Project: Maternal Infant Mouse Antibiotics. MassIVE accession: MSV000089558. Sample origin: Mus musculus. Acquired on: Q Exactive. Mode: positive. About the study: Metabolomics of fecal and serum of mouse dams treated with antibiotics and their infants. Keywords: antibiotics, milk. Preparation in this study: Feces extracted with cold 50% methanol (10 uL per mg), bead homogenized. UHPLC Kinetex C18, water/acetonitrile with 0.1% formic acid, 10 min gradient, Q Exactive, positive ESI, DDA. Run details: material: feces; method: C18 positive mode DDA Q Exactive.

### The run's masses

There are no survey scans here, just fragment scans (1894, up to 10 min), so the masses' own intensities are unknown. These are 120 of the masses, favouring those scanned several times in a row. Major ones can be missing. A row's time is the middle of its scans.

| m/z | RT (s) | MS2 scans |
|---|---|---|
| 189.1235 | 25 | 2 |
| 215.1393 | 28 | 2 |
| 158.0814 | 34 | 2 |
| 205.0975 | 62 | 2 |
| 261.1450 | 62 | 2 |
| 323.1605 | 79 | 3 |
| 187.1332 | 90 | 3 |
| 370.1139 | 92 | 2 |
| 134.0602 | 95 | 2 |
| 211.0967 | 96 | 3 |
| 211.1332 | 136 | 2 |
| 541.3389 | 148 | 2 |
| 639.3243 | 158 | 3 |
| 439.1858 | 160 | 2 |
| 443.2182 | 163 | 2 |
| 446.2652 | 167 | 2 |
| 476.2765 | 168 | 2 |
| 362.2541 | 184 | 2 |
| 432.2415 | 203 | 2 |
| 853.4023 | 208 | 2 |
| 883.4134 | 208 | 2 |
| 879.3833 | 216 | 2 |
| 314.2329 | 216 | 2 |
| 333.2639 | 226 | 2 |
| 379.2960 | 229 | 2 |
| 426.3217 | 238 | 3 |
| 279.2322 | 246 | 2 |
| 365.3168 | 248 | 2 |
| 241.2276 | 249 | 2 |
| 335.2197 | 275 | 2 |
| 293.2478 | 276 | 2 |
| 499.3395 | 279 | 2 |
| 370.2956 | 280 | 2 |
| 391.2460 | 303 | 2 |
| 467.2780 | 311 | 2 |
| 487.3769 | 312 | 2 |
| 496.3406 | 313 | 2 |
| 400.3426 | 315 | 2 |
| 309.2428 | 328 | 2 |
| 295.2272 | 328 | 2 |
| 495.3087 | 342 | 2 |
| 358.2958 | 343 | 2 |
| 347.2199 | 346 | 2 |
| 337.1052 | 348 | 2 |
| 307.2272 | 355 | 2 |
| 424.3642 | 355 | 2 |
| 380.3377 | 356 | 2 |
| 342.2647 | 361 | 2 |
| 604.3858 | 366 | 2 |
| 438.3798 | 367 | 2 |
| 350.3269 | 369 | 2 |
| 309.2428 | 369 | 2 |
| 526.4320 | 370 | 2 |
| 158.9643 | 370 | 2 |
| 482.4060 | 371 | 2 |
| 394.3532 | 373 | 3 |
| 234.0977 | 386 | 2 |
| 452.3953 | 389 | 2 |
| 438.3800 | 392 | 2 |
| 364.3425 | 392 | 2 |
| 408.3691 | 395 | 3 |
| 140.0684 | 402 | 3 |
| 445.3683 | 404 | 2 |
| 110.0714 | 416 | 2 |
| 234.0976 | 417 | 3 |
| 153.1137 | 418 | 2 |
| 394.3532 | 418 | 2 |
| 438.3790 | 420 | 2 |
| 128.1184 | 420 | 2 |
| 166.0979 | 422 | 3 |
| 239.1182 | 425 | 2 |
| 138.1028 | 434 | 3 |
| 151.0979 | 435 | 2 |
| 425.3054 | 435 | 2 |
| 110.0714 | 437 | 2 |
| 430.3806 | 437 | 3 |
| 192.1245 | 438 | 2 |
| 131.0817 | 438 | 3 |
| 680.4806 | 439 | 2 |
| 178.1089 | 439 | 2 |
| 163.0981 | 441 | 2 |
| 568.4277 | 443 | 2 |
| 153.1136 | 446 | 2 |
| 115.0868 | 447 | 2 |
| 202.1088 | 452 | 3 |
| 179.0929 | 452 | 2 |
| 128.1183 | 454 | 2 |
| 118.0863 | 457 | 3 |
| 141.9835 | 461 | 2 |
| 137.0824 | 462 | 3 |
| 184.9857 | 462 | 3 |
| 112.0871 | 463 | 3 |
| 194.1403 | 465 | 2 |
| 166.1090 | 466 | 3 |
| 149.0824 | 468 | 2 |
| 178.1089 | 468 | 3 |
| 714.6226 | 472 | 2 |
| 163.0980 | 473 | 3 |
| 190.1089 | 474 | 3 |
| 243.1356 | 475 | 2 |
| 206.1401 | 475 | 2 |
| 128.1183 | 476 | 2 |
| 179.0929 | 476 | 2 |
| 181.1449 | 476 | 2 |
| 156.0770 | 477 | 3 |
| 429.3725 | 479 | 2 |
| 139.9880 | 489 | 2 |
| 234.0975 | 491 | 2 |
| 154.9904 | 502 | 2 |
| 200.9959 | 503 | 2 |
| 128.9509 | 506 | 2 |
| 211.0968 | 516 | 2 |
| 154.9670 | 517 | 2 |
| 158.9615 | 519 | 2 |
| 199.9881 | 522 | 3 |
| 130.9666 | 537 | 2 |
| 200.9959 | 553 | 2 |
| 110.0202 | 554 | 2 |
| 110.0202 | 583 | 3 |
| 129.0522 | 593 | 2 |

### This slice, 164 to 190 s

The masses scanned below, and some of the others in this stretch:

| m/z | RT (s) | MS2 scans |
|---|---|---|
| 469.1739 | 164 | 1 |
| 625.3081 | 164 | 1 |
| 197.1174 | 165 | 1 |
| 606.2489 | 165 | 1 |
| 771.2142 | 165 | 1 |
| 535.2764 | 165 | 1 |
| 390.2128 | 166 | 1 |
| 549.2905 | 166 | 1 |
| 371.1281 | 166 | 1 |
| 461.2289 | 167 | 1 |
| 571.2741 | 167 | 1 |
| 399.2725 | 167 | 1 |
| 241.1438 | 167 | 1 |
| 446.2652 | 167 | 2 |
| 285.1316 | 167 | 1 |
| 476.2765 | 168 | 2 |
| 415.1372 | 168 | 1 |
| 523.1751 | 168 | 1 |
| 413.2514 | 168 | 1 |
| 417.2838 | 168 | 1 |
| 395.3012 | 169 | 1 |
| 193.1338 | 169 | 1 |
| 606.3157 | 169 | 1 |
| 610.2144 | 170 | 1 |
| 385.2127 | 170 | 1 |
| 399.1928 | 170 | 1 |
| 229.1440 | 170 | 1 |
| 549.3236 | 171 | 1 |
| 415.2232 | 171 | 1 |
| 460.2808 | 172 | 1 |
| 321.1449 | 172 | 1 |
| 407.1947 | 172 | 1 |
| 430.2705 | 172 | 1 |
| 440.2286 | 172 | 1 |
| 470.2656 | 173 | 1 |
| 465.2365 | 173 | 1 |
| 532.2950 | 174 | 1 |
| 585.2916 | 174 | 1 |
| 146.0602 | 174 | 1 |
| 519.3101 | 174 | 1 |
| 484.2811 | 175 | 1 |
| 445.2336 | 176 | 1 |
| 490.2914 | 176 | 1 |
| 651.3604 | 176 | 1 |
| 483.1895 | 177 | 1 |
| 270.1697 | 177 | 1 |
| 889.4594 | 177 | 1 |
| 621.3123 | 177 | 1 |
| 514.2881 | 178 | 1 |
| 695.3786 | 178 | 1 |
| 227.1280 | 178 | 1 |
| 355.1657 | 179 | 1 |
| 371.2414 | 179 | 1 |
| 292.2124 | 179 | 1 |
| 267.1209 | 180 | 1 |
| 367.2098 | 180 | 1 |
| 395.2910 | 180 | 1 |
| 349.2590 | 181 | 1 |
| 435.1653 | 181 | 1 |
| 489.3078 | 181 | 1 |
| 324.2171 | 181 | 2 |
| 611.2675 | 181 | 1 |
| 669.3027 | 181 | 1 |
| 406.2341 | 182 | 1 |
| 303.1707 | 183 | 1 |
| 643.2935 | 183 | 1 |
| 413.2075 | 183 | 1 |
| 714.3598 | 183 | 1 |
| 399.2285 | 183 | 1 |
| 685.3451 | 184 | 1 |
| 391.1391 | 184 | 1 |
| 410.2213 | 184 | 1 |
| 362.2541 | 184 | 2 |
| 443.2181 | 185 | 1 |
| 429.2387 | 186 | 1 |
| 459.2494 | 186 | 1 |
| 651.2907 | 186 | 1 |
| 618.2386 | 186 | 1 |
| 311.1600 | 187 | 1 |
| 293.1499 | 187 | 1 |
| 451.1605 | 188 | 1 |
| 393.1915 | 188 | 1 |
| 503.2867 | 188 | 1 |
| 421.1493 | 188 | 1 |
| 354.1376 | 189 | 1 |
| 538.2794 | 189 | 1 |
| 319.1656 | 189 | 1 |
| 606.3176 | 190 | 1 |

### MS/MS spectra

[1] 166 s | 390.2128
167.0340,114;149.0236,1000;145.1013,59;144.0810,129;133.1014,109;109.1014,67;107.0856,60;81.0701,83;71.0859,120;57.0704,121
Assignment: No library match. Formula: undetermined. By mass alone: 145.1013 C11H13+, 144.0810 C10H10N+, 133.1014 C10H13+, 109.1014 C8H13+, 107.0856 C8H11+, 81.0701 C6H9+, 71.0859 C5H11+, 57.0704 C4H9+.

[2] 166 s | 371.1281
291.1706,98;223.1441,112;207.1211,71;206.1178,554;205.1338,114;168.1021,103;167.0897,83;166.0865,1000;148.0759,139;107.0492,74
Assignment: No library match. Ranked ion formulas (unconfirmed): C16H23N2O6S+ 0.20. By mass alone: 107.0492 C7H7O+.

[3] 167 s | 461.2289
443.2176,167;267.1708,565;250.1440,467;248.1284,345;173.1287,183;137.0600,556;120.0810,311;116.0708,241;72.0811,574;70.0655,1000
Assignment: Best ion formula, uncertain: C24H33N2O7+. (p = 0.83).
Fragment ions: 70.0655 C4H8N+ | 72.0811 C4H10N+ | 116.0708 C5H10NO2+ | 120.0810 C8H10N+ | 137.0600 C8H9O2+ | 173.1287 C8H17N2O2+ | 248.1284 C14H18NO3+ | 250.1440 C14H20NO3+ | 267.1708 C14H23N2O3+ | 443.2176 C24H31N2O6+

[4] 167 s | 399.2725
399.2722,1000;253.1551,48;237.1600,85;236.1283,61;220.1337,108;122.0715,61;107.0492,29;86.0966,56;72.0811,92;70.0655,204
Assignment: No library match. Ranked ion formulas (unconfirmed): C18H35N6O4+ 0.13. By mass alone: 122.0715 C6H8N3+, 107.0492 C7H7O+, 86.0966 C5H12N+, 72.0811 C4H10N+, 70.0655 C4H8N+.

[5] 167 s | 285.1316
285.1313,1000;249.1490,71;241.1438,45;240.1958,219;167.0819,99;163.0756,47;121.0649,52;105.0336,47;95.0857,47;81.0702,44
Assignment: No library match. Formula: undetermined. By mass alone: 167.0819 C8H11N2O2+, 121.0649 C8H9O+, 95.0857 C7H11+, 81.0702 C6H9+.

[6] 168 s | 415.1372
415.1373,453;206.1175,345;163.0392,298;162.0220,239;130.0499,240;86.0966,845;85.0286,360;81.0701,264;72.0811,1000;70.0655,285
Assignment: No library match. Formula: undetermined. By mass alone: 130.0499 C5H8NO3+, 86.0966 C5H12N+, 85.0286 C4H5O2+, 81.0701 C6H9+, 72.0811 C4H10N+, 70.0655 C4H8N+.

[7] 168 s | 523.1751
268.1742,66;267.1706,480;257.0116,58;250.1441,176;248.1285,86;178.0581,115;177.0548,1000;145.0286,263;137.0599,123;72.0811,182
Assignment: Likely formula C24H30N2O9S ([M+H]+, ion C24H31N2O9S+). (p = 0.95). Class: Cinnamic acids and derivatives.
Candidates for C24H30N2O9S [M+H]+, with the chance of each: COc1cc(CCC(=O)NCCCCNC(=O)C=Cc2ccc(OS(=O)(=O)O)c(OC)c2)ccc1O (in silico): 0.18 | something else: 0.82
Fragment ions: 72.0811 C4H10N+ | 137.0599 C8H9O2+ | 145.0286 C9H5O2+ | 177.0548 C10H9O3+ | 248.1285 C14H18NO3+ | 250.1441 C14H20NO3+ | 257.0116 C10H9O6S+ | 267.1706 C14H23N2O3+

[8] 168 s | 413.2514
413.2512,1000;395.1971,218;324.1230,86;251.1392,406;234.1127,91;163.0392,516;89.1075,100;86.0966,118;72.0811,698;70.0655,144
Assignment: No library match. Formula: undetermined. By mass alone: 89.1075 C4H13N2+, 86.0966 C5H12N+, 72.0811 C4H10N+, 70.0655 C4H8N+.

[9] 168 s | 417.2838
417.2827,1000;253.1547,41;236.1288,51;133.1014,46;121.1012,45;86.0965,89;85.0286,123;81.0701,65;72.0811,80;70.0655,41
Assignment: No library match. Formula: undetermined. By mass alone: 133.1014 C10H13+, 121.1012 C9H13+, 86.0965 C5H12N+, 85.0286 C4H5O2+, 81.0701 C6H9+, 72.0811 C4H10N+, 70.0655 C4H8N+.

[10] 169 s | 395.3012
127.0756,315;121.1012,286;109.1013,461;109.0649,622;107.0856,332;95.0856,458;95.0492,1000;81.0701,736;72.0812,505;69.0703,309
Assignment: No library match. Formula: undetermined. By mass alone: 127.0756 C7H11O2+, 121.1012 C9H13+, 109.1013 C8H13+, 109.0649 C7H9O+, 107.0856 C8H11+, 95.0856 C7H11+, 95.0492 C6H7O+, 81.0701 C6H9+, 72.0812 C4H10N+, 69.0703 C5H9+.

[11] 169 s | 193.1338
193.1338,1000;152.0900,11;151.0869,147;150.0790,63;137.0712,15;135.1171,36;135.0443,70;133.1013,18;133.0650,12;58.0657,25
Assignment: Likely formula C11H16N2O ([M+H]+, ion C11H17N2O+). (p = 0.76).
Fragment ions: 58.0657 C3H8N+ | 133.0650 C9H9O+ | 133.1013 C10H13+ | 135.1171 C10H15+ | 137.0712 C7H9N2O+ | 150.0790 C8H10N2O+• | 151.0869 C8H11N2O+ | 193.1338 precursor

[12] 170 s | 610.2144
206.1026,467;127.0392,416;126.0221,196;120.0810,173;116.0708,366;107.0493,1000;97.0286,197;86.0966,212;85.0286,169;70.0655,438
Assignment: Best ion formula, uncertain: C28H36NO14+. This ion alone may not settle the call. (p = 0.55).
Fragment ions: 70.0655 C4H8N+ | 85.0286 C4H5O2+ | 86.0966 C5H12N+ | 97.0286 C5H5O2+ | 107.0493 C7H7O+ | 116.0708 C5H10NO2+ | 120.0810 C8H10N+ | 127.0392 C6H7O3+ | 206.1026 C8H16NO5+

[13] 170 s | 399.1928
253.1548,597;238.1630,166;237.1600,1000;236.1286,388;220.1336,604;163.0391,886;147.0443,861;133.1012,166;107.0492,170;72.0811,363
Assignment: Likely formula C22H26N2O5 ([M+H]+, ion C22H27N2O5+). This scan alone may not settle the call. (p = 0.78).
Candidates for C22H26N2O5 [M+H]+, with the chance of each: O=C(C=Cc1ccc(O)cc1)NCCCCNC(=O)CCc1ccc(O)c(O)c1 (in silico): 0.12 | something else: 0.88
Fragment ions: 72.0811 C4H10N+ | 107.0492 C7H7O+ | 133.1012 C10H13+ | 147.0443 C9H7O2+ | 163.0391 C9H7O3+ | 220.1336 C13H18NO2+ | 236.1286 C13H18NO3+ | 237.1600 C13H21N2O2+ | 253.1548 C13H21N2O3+

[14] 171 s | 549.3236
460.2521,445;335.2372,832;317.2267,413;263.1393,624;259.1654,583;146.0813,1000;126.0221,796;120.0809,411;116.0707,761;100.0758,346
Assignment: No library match. Formula: undetermined. By mass alone: 146.0813 C6H12NO3+, 120.0809 C8H10N+, 116.0707 C5H10NO2+, 100.0758 C5H10NO+.

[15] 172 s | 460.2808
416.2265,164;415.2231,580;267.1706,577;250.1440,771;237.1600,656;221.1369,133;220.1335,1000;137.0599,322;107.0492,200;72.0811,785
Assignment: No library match. Ranked ion formulas (unconfirmed): C25H38N3O5+ 0.52. If right, neutral C25H37N3O5, [M+H]+. If C25H38N3O5+: assigned product ions: 415.2231 C23H31N2O5+, 267.1706 C14H23N2O3+, 250.1440 C14H20NO3+, 237.1600 C13H21N2O2+, 220.1335 C13H18NO2+, 137.0599 C8H9O2+, 107.0492 C7H7O+, 72.0811 C4H10N+. Neutral losses: C2H7N to 415.2231.

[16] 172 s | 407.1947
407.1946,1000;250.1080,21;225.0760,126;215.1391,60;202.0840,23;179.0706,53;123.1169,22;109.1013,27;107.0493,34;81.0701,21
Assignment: Likely formula C22H28N2O4 ([M+Na]+, ion C22H28N2NaO4+). This ion alone may not settle the call. (p = 0.88).
Fragment ions: 81.0701 C6H9+ | 107.0493 C7H7O+ | 109.1013 C8H13+ | 123.1169 C9H15+ | 179.0706 C10H11O3+ | 202.0840 C10H13NNaO2+ | 215.1391 C10H19N2O3+ | 225.0760 C12H12NNaO2+• | 250.1080 C13H16NO4+ | 407.1946 precursor

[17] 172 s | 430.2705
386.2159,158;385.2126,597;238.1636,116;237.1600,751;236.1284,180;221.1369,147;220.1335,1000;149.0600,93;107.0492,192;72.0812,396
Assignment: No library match. Ranked ion formulas (unconfirmed): C24H36N3O4+ 0.59. If right, neutral C24H35N3O4, [M+H]+. If C24H36N3O4+: fragments: 385.2126 C22H29N2O4+, 237.1600 C13H21N2O2+, 236.1284 C13H18NO3+, 220.1335 C13H18NO2+, 149.0600 C9H9O2+, 107.0492 C7H7O+, 72.0812 C4H10N+. Neutral losses: C2H7N to 385.2126.

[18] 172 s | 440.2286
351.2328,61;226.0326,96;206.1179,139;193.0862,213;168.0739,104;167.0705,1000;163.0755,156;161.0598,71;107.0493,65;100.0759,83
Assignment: Tentatively 5,5'-Dimethoxysecoisolariciresinol, COc1cc(CC(CO)C(CO)Cc2cc(OC)c(O)c(OC)c2)cc(OC)c1O (C22H30O8, [M+NH4]+). (p = 0.50). Class: Dibenzylbutane lignans.
Candidates for C22H30O8 [M+NH4]+, with the chance of each: 5,5'-Dimethoxysecoisolariciresinol, COc1cc(CC(CO)C(CO)Cc2cc(OC)c(O)c(OC)c2)cc(OC)c1O: 0.50 | something else: 0.50
Fragment ions: 107.0493 C7H7O+ | 161.0598 C10H9O2+ | 163.0755 C10H11O2+ | 167.0705 C9H11O3+ | 193.0862 C11H13O3+ | 206.1179 C12H16NO2+

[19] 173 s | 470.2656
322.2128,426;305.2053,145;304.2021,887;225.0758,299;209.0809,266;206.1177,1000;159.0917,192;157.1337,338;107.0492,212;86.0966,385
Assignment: Best ion formula, uncertain: C26H36N3O5+. (p = 0.57).
Candidates for C26H35N3O5 [M+H]+, with the chance of each: O=CNCCCCN(CCCNC(=O)CCc1ccc(O)cc1)C(=O)CCc1ccc(O)cc1 (in silico): 0.13 | something else: 0.87
Fragment ions: 86.0966 C5H12N+ | 107.0492 C7H7O+ | 157.1337 C8H17N2O+ | 159.0917 C10H11N2+ | 206.1177 C12H16NO2+ | 209.0809 C11H13O4+ | 225.0758 C11H13O5+ | 304.2021 C17H26N3O2+ | 322.2128 C17H28N3O3+

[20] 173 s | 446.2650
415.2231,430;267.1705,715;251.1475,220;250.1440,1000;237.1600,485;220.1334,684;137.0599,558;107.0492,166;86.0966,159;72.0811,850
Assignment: Best ion formula, uncertain: C24H36N3O5+. This scan alone may not settle the call. (p = 0.78).
Fragment ions: 72.0811 C4H10N+ | 86.0966 C5H12N+ | 107.0492 C7H7O+ | 137.0599 C8H9O2+ | 220.1334 C13H18NO2+ | 237.1600 C13H21N2O2+ | 250.1440 C14H20NO3+ | 267.1705 C14H23N2O3+ | 415.2231 C23H31N2O5+

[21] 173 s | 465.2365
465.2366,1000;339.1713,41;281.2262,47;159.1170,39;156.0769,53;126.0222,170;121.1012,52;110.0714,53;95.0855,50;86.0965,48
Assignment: Likely formula C25H34N2O5 ([M+Na]+, ion C25H34N2NaO5+). This ion alone may not settle the call. (p = 0.75).
Fragment ions: 86.0965 C5H12N+ | 95.0855 C7H11+ | 121.1012 C9H13+ | 159.1170 C12H15+ | 281.2262 C21H29+ | 465.2366 precursor

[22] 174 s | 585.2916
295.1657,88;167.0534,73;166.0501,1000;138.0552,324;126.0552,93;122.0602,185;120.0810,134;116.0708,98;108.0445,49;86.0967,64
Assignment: Best ion formula, uncertain: C30H41N4O8+. This ion alone may not settle the call. (p = 0.52).
Fragment ions: 86.0967 C5H12N+ | 108.0445 C6H6NO+ | 116.0708 C5H10NO2+ | 120.0810 C8H10N+ | 122.0602 C7H8NO+ | 126.0552 C6H8NO2+ | 138.0552 C7H8NO2+ | 166.0501 C8H8NO3+ | 295.1657 C15H23N2O4+

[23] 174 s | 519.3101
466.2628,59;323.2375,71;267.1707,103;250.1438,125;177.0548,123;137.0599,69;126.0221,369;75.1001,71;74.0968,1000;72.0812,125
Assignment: Likely formula C25H43NO7S ([M+NH4]+, ion C25H47N2O7S+). (p = 0.77).
Candidates for C25H43NO7S [M+NH4]+, with the chance of each: CC(CC(=O)NCCS(=O)(=O)O)C1CCC2C3C(O)C(O)C4CC(O)CCC4(C)C3CCC12C (in silico): 0.12 | CC(CC(=O)NCCS(=O)(=O)O)C1CCC2C3C(O)CC4CC(O)CCC4(C)C3CC(O)C12C: 0.05 | something else: 0.83
Fragment ions: 72.0812 C4H10N+ | 74.0968 C4H12N+ | 126.0221 C2H8NO3S+ | 137.0599 C8H9O2+ | 177.0548 C10H9O3+ | 250.1438 C14H20NO3+ | 267.1707 C14H23N2O3+ | 466.2628 C25H40NO5S+

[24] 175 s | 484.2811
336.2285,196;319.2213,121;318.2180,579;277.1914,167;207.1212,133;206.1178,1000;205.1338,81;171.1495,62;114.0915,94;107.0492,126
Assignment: Tentatively CC(=O)NCCCCN(CCCNC(=O)CCc1ccc(O)cc1)C(=O)CCc1ccc(O)cc1 (C27H37N3O5, [M+H]+). (p = 0.66). Class: Phenols.
Candidates for C27H37N3O5 [M+H]+, with the chance of each: CC(=O)NCCCCN(CCCNC(=O)CCc1ccc(O)cc1)C(=O)CCc1ccc(O)cc1: 0.66 | something else: 0.34
Fragment ions: 107.0492 C7H7O+ | 114.0915 C6H12NO+ | 171.1495 C9H19N2O+ | 205.1338 C12H17N2O+ | 206.1178 C12H16NO2+ | 277.1914 C16H25N2O2+ | 318.2180 C18H28N3O2+ | 336.2285 C18H30N3O3+

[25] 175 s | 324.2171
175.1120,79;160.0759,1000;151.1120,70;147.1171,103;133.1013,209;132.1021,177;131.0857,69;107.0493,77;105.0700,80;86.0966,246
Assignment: Likely JA-L-Ile, CCC=CCC1C(=O)CCC1CC(=O)NC(C(=O)O)C(C)CC or a close isomer (C18H29NO4, [M+H]+). (p = 0.86). Class: Carboxylic acids and derivatives.
Candidates for C18H29NO4 [M+H]+, with the chance of each: JA-L-Ile, CCC=CCC1C(=O)CCC1CC(=O)NC(C(=O)O)C(C)CC: 0.44 | CCC=CCC1C(=O)CCC1CC(=O)NC(CC(C)C)C(=O)O: 0.19 | something else: 0.37
Fragment ions: 86.0966 C5H12N+ | 105.0700 C8H9+ | 107.0493 C7H7O+ | 131.0857 C10H11+ | 132.1021 C6H14NO2+ | 133.1013 C10H13+ | 147.1171 C11H15+ | 151.1120 C10H15O+ | 160.0759 C10H10NO+ | 175.1120 C12H15O+

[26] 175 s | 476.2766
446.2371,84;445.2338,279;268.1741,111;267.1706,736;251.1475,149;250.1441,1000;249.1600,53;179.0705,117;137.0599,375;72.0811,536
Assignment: Best ion formula, uncertain: C25H38N3O6+. This scan alone may not settle the call. (p = 0.70).
Fragment ions: 72.0811 C4H10N+ | 137.0599 C8H9O2+ | 179.0705 C10H11O3+ | 249.1600 C14H21N2O2+ | 250.1441 C14H20NO3+ | 267.1706 C14H23N2O3+ | 445.2338 C24H33N2O6+

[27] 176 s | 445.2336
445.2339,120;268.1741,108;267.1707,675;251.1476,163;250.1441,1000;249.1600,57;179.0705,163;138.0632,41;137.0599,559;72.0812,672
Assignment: Tentatively JBIR-94, COc1cc(CCC(=O)NCCCCNC(=O)CCc2ccc(O)c(OC)c2)ccc1O (C24H32N2O6, [M+H]+). (p = 0.70). Class: Phenols.
Candidates for C24H32N2O6 [M+H]+, with the chance of each: JBIR-94, COc1cc(CCC(=O)NCCCCNC(=O)CCc2ccc(O)c(OC)c2)ccc1O: 0.70 | something else: 0.30
Fragment ions: 72.0812 C4H10N+ | 137.0599 C8H9O2+ | 179.0705 C10H11O3+ | 249.1600 C14H21N2O2+ | 250.1441 C14H20NO3+ | 267.1707 C14H23N2O3+ | 445.2339 precursor

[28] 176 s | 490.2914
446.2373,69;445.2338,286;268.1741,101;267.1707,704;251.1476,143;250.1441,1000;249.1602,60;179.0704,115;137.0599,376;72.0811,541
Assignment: Best ion formula, uncertain: C26H40N3O6+. (p = 0.55).
Fragment ions: 72.0811 C4H10N+ | 137.0599 C8H9O2+ | 179.0704 C10H11O3+ | 249.1602 C14H21N2O2+ | 250.1441 C14H20NO3+ | 267.1707 C14H23N2O3+ | 445.2338 C24H33N2O6+

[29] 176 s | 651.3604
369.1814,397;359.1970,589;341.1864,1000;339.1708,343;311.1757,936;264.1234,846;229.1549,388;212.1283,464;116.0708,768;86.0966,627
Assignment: Best ion formula, uncertain: C32H51N4O10+. (p = 0.64).
Fragment ions: 86.0966 C5H12N+ | 116.0708 C5H10NO2+ | 212.1283 C11H18NO3+ | 229.1549 C11H21N2O3+ | 264.1234 C14H18NO4+ | 311.1757 C19H23N2O2+ | 339.1708 C20H23N2O3+ | 341.1864 C20H25N2O3+ | 359.1970 C20H27N2O4+ | 369.1814 C21H25N2O4+

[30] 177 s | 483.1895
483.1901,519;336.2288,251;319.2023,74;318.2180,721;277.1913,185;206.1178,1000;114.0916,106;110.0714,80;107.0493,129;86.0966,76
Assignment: Comes out with scan 27, and the two masses fit one molecule, C24H32N2O6, as [M+H]+ there and [M+K]+ here. Tentatively JBIR-94, COc1cc(CCC(=O)NCCCCNC(=O)CCc2ccc(O)c(OC)c2)ccc1O (C24H32N2O6, [M+K]+). This ion alone may not settle the call. (p = 0.57).
Fragment ions: 86.0966 C5H12N+ | 107.0493 C7H7O+ | 114.0916 C6H12NO+ | 206.1178 C12H16NO2+ | 277.1913 C16H25N2O2+ | 319.2023 C18H27N2O3+ | 483.1901 precursor

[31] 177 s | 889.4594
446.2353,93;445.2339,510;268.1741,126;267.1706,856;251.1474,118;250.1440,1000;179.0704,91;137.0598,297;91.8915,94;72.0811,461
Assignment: Comes out with scan 27, and together they fit one molecule, C24H32N2O6, as [M+H]+ there and [2M+H]+ here. That would make the ion C48H65N4O12+.
Fragment ions: 72.0811 C4H10N+ | 137.0598 C8H9O2+ | 179.0704 C10H11O3+ | 250.1440 C14H20NO3+ | 267.1706 C14H23N2O3+ | 445.2339 C24H33N2O6+

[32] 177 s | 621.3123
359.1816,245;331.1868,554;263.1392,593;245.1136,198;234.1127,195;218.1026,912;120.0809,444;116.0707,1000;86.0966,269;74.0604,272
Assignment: Likely formula C30H44N4O10 ([M+H]+, ion C30H45N4O10+). (p = 0.80).
Fragment ions: 74.0604 C3H8NO+ | 86.0966 C5H12N+ | 116.0707 C5H10NO2+ | 120.0809 C8H10N+ | 218.1026 C9H16NO5+ | 234.1127 C13H16NO3+ | 245.1136 C10H17N2O5+ | 263.1392 C14H19N2O3+ | 331.1868 C15H27N2O6+ | 359.1816 C16H27N2O7+

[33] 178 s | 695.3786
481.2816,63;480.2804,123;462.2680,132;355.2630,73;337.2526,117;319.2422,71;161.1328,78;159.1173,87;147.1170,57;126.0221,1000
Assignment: Likely formula C32H55NO12S ([M+NH4]+, ion C32H59N2O12S+). (p = 0.86). Class: Steroids and steroid derivatives.
Fragment ions: 126.0221 C2H8NO3S+ | 147.1170 C11H15+ | 159.1173 C12H15+ | 161.1328 C12H17+ | 355.2630 C24H35O2+ | 480.2804 C22H42NO10+ | 481.2816 C26H41O8+

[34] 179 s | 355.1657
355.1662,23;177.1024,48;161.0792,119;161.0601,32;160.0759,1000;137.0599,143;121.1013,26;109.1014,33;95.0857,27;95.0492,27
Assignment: The ion is C20H23N2O4+. (p = 0.99). Class: Phenols.
Fragment ions: 137.0599 C8H9O2+ | 160.0759 C10H10NO+ | 177.1024 C10H13N2O+ | 355.1662 precursor

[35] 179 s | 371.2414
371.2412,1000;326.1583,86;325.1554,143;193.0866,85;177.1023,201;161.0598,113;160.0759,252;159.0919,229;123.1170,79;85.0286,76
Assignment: The ion is C18H36NaO6+. This ion alone may not settle the call.

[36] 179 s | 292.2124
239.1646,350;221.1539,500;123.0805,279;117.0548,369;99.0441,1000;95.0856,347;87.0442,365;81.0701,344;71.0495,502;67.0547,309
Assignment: Tentatively the lipid FA 14:1;O3 (C14H26O5, [M+NH4]+). (p = 0.70).
Fragment ions: 67.0547 C5H7+ | 71.0495 C4H7O+ | 81.0701 C6H9+ | 87.0442 C4H7O2+ | 95.0856 C7H11+ | 99.0441 C5H7O2+ | 117.0548 C5H9O3+ | 123.0805 C8H11O+ | 221.1539 C14H21O2+ | 239.1646 C14H23O3+

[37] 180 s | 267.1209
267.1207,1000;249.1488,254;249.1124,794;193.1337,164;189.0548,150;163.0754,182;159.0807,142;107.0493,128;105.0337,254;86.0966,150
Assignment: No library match. Formula: undetermined. By mass alone: 107.0493 C7H7O+, 86.0966 C5H12N+.

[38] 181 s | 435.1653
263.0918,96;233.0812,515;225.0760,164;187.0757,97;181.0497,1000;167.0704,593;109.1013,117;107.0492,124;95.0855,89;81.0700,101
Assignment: Likely formula C22H26O9 ([M+H]+, ion C22H27O9+). (p = 0.92).
Candidates for C22H26O9 [M+H]+, with the chance of each: Ciwujiatone, COc1cc(C(=O)C2COC(c3cc(OC)c(O)c(OC)c3)C2CO)cc(OC)c1O: 0.49 | something else: 0.51
Fragment ions: 81.0700 C6H9+ | 95.0855 C7H11+ | 107.0492 C7H7O+ | 109.1013 C8H13+ | 167.0704 C9H11O3+ | 181.0497 C9H9O4+ | 187.0757 C12H11O2+ | 225.0760 C11H13O5+ | 233.0812 C13H13O4+ | 263.0918 C14H15O5+

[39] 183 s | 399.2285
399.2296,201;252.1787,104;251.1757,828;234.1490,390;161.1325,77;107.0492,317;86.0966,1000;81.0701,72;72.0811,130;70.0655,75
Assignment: Likely formula C23H30N2O4 ([M+H]+, ion C23H31N2O4+). (p = 0.93). Class: Phenols.
Fragment ions: 70.0655 C4H8N+ | 72.0811 C4H10N+ | 81.0701 C6H9+ | 86.0966 C5H12N+ | 107.0492 C7H7O+ | 161.1325 C12H17+ | 234.1490 C14H20NO2+ | 251.1757 C14H23N2O2+ | 399.2296 precursor

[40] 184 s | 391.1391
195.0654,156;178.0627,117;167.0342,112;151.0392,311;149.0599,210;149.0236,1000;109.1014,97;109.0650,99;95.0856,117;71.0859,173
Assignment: Likely formula C20H22O8 ([M+H]+, ion C20H23O8+). (p = 0.93).
Fragment ions: 71.0859 C5H11+ | 95.0856 C7H11+ | 109.0650 C7H9O+ | 109.1014 C8H13+ | 149.0236 C8H5O3+ | 149.0599 C9H9O2+ | 151.0392 C8H7O3+ | 167.0342 C8H7O4+ | 178.0627 C10H10O3+• | 195.0654 C10H11O4+

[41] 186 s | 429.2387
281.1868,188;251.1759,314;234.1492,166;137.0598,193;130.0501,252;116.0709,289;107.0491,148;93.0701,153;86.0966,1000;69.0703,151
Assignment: Likely formula C24H32N2O5 ([M+H]+, ion C24H33N2O5+). (p = 0.92). Class: Phenols.
Candidates for C24H32N2O5 [M+H]+, with the chance of each: COc1cc(CCC(=O)NCCCCCNC(=O)CCc2ccc(O)cc2)ccc1O (in silico): 0.22 | something else: 0.78
Fragment ions: 69.0703 C5H9+ | 86.0966 C5H12N+ | 93.0701 C7H9+ | 107.0491 C7H7O+ | 116.0709 C5H10NO2+ | 130.0501 C5H8NO3+ | 137.0598 C8H9O2+ | 234.1492 C14H20NO2+ | 251.1759 C14H23N2O2+ | 281.1868 C15H25N2O3+

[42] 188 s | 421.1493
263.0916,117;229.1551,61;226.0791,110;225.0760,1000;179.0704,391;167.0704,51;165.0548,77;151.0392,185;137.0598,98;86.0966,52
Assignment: The ion is C21H25O9+. (p = 0.99).
Fragment ions: 137.0598 C8H9O2+ | 151.0392 C8H7O3+ | 165.0548 C9H9O3+ | 167.0704 C9H11O3+ | 179.0704 C10H11O3+ | 225.0760 C11H13O5+ | 263.0916 C14H15O5+

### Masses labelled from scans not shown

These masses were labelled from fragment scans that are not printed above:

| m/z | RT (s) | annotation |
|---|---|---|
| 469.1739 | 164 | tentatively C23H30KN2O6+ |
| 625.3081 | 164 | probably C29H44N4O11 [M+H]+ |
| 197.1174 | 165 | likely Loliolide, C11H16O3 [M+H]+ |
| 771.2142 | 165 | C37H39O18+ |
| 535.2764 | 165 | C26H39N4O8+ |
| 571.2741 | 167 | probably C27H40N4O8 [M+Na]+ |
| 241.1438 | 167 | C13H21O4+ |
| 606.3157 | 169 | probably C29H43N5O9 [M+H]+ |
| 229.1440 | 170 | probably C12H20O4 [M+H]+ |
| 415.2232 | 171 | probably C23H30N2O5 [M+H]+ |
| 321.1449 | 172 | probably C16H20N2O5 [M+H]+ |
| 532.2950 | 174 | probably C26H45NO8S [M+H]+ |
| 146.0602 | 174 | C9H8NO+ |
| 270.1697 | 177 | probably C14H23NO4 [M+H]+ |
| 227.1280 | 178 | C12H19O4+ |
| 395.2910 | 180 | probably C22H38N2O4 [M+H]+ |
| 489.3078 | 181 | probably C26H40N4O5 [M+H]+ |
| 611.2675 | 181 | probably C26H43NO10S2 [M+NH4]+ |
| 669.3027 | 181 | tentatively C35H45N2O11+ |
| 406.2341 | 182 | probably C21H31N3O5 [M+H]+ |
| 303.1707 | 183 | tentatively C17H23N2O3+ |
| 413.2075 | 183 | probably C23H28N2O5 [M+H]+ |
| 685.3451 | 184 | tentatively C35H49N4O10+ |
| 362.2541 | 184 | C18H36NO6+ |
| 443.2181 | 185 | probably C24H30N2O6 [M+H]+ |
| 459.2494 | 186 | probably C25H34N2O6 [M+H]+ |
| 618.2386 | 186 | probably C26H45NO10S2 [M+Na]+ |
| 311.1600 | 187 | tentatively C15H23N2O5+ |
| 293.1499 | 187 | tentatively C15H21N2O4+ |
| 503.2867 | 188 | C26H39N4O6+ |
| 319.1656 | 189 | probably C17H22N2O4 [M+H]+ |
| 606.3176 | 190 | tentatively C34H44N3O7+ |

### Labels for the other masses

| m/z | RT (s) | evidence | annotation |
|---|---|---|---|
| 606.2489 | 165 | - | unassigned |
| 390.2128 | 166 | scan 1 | unassigned |
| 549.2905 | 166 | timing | probably [M+H]+ of the molecule that gives 571.2741 (C27H40N4O8) |
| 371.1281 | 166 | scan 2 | unassigned |
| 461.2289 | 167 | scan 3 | tentatively C24H33N2O7+ |
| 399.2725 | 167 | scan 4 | unassigned |
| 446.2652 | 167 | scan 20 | tentatively C24H36N3O5+ |
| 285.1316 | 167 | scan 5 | unassigned |
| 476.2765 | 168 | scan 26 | tentatively C25H38N3O6+ |
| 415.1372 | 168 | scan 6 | unassigned |
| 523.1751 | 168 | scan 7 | probably C24H30N2O9S [M+H]+ |
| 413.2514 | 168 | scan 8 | unassigned |
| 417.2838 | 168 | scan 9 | unassigned |
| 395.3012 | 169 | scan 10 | unassigned |
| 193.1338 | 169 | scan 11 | probably C11H16N2O [M+H]+ |
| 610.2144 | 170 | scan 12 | tentatively C28H36NO14+ |
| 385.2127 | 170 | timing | probably [M+H]+ of the molecule that gives 407.1947 (C22H28N2O4) |
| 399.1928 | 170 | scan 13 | probably C22H26N2O5 [M+H]+ |
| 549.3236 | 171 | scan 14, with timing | probably [M+NH4]+ of the molecule that gives 532.2950 (C26H45NO8S) |
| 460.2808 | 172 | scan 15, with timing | probably [M+NH4]+ of the molecule that gives 465.2365 (C25H34N2O5) |
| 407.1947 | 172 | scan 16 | probably C22H28N2O4 [M+Na]+ |
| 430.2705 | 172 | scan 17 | unassigned |
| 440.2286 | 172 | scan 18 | tentatively 5,5'-Dimethoxysecoisolariciresinol, C22H30O8 [M+NH4]+ |
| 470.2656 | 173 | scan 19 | tentatively C26H36N3O5+ |
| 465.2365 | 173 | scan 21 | probably C25H34N2O5 [M+Na]+ |
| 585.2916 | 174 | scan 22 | tentatively C30H41N4O8+ |
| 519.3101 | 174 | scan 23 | probably C25H43NO7S [M+NH4]+ |
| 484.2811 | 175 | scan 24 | tentatively CC(=O)NCCCCN(CCCNC(=O)CCc1ccc(O)cc1)C(=O)CCc1ccc(O)cc1, C27H37N3O5 [M+H]+ |
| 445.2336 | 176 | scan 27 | tentatively JBIR-94, C24H32N2O6 [M+H]+ |
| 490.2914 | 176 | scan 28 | tentatively C26H40N3O6+ |
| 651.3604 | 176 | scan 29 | tentatively C32H51N4O10+ |
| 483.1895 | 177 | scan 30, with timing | probably [M+K]+ of the molecule that gives 445.2336 (tentatively JBIR-94) |
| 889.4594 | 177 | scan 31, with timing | probably [2M+H]+ of the molecule that gives 445.2336 (tentatively JBIR-94) |
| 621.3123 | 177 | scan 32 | probably C30H44N4O10 [M+H]+ |
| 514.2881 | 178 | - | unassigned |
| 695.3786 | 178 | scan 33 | probably C32H55NO12S [M+NH4]+ |
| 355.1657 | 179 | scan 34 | C20H23N2O4+ |
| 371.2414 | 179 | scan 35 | probably C18H36NaO6+ |
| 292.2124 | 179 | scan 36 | tentatively FA 14:1;O3, C14H26O5 [M+NH4]+ |
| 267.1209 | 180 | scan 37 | unassigned |
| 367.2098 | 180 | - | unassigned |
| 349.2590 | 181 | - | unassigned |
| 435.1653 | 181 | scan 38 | probably C22H26O9 [M+H]+ |
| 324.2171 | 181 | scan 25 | likely JA-L-Ile or an isomer, C18H29NO4 [M+H]+ |
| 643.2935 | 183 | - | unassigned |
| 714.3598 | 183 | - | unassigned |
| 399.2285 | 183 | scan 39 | probably C23H30N2O4 [M+H]+ |
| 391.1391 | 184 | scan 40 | probably C20H22O8 [M+H]+ |
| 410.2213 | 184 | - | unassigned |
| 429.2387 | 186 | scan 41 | probably C24H32N2O5 [M+H]+ |
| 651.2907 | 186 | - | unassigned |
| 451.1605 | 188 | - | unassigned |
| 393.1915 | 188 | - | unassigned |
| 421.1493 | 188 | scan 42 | C21H25O9+ |
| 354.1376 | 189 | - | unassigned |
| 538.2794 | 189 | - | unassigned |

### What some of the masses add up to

- At 167 s, 2 masses probably come from one molecule, C27H40N4O8: 571.2741 [M+Na]+ and 549.2905 [M+H]+.
- At 172 s, 2 masses probably come from one molecule, C22H28N2O4: 407.1947 [M+Na]+ and 385.2127 [M+H]+.
- At 173 s, 2 masses probably come from one molecule, C25H34N2O5: 465.2365 [M+Na]+ and 460.2808 [M+NH4]+.
- At 174 s, 2 masses probably come from one molecule, C26H45NO8S: 532.2950 [M+H]+ and 549.3236 [M+NH4]+.
- At 176 s, 3 masses probably come from one molecule, tentatively JBIR-94 (C24H32N2O6): 445.2336 [M+H]+, 483.1895 [M+K]+ and 889.4594 [2M+H]+.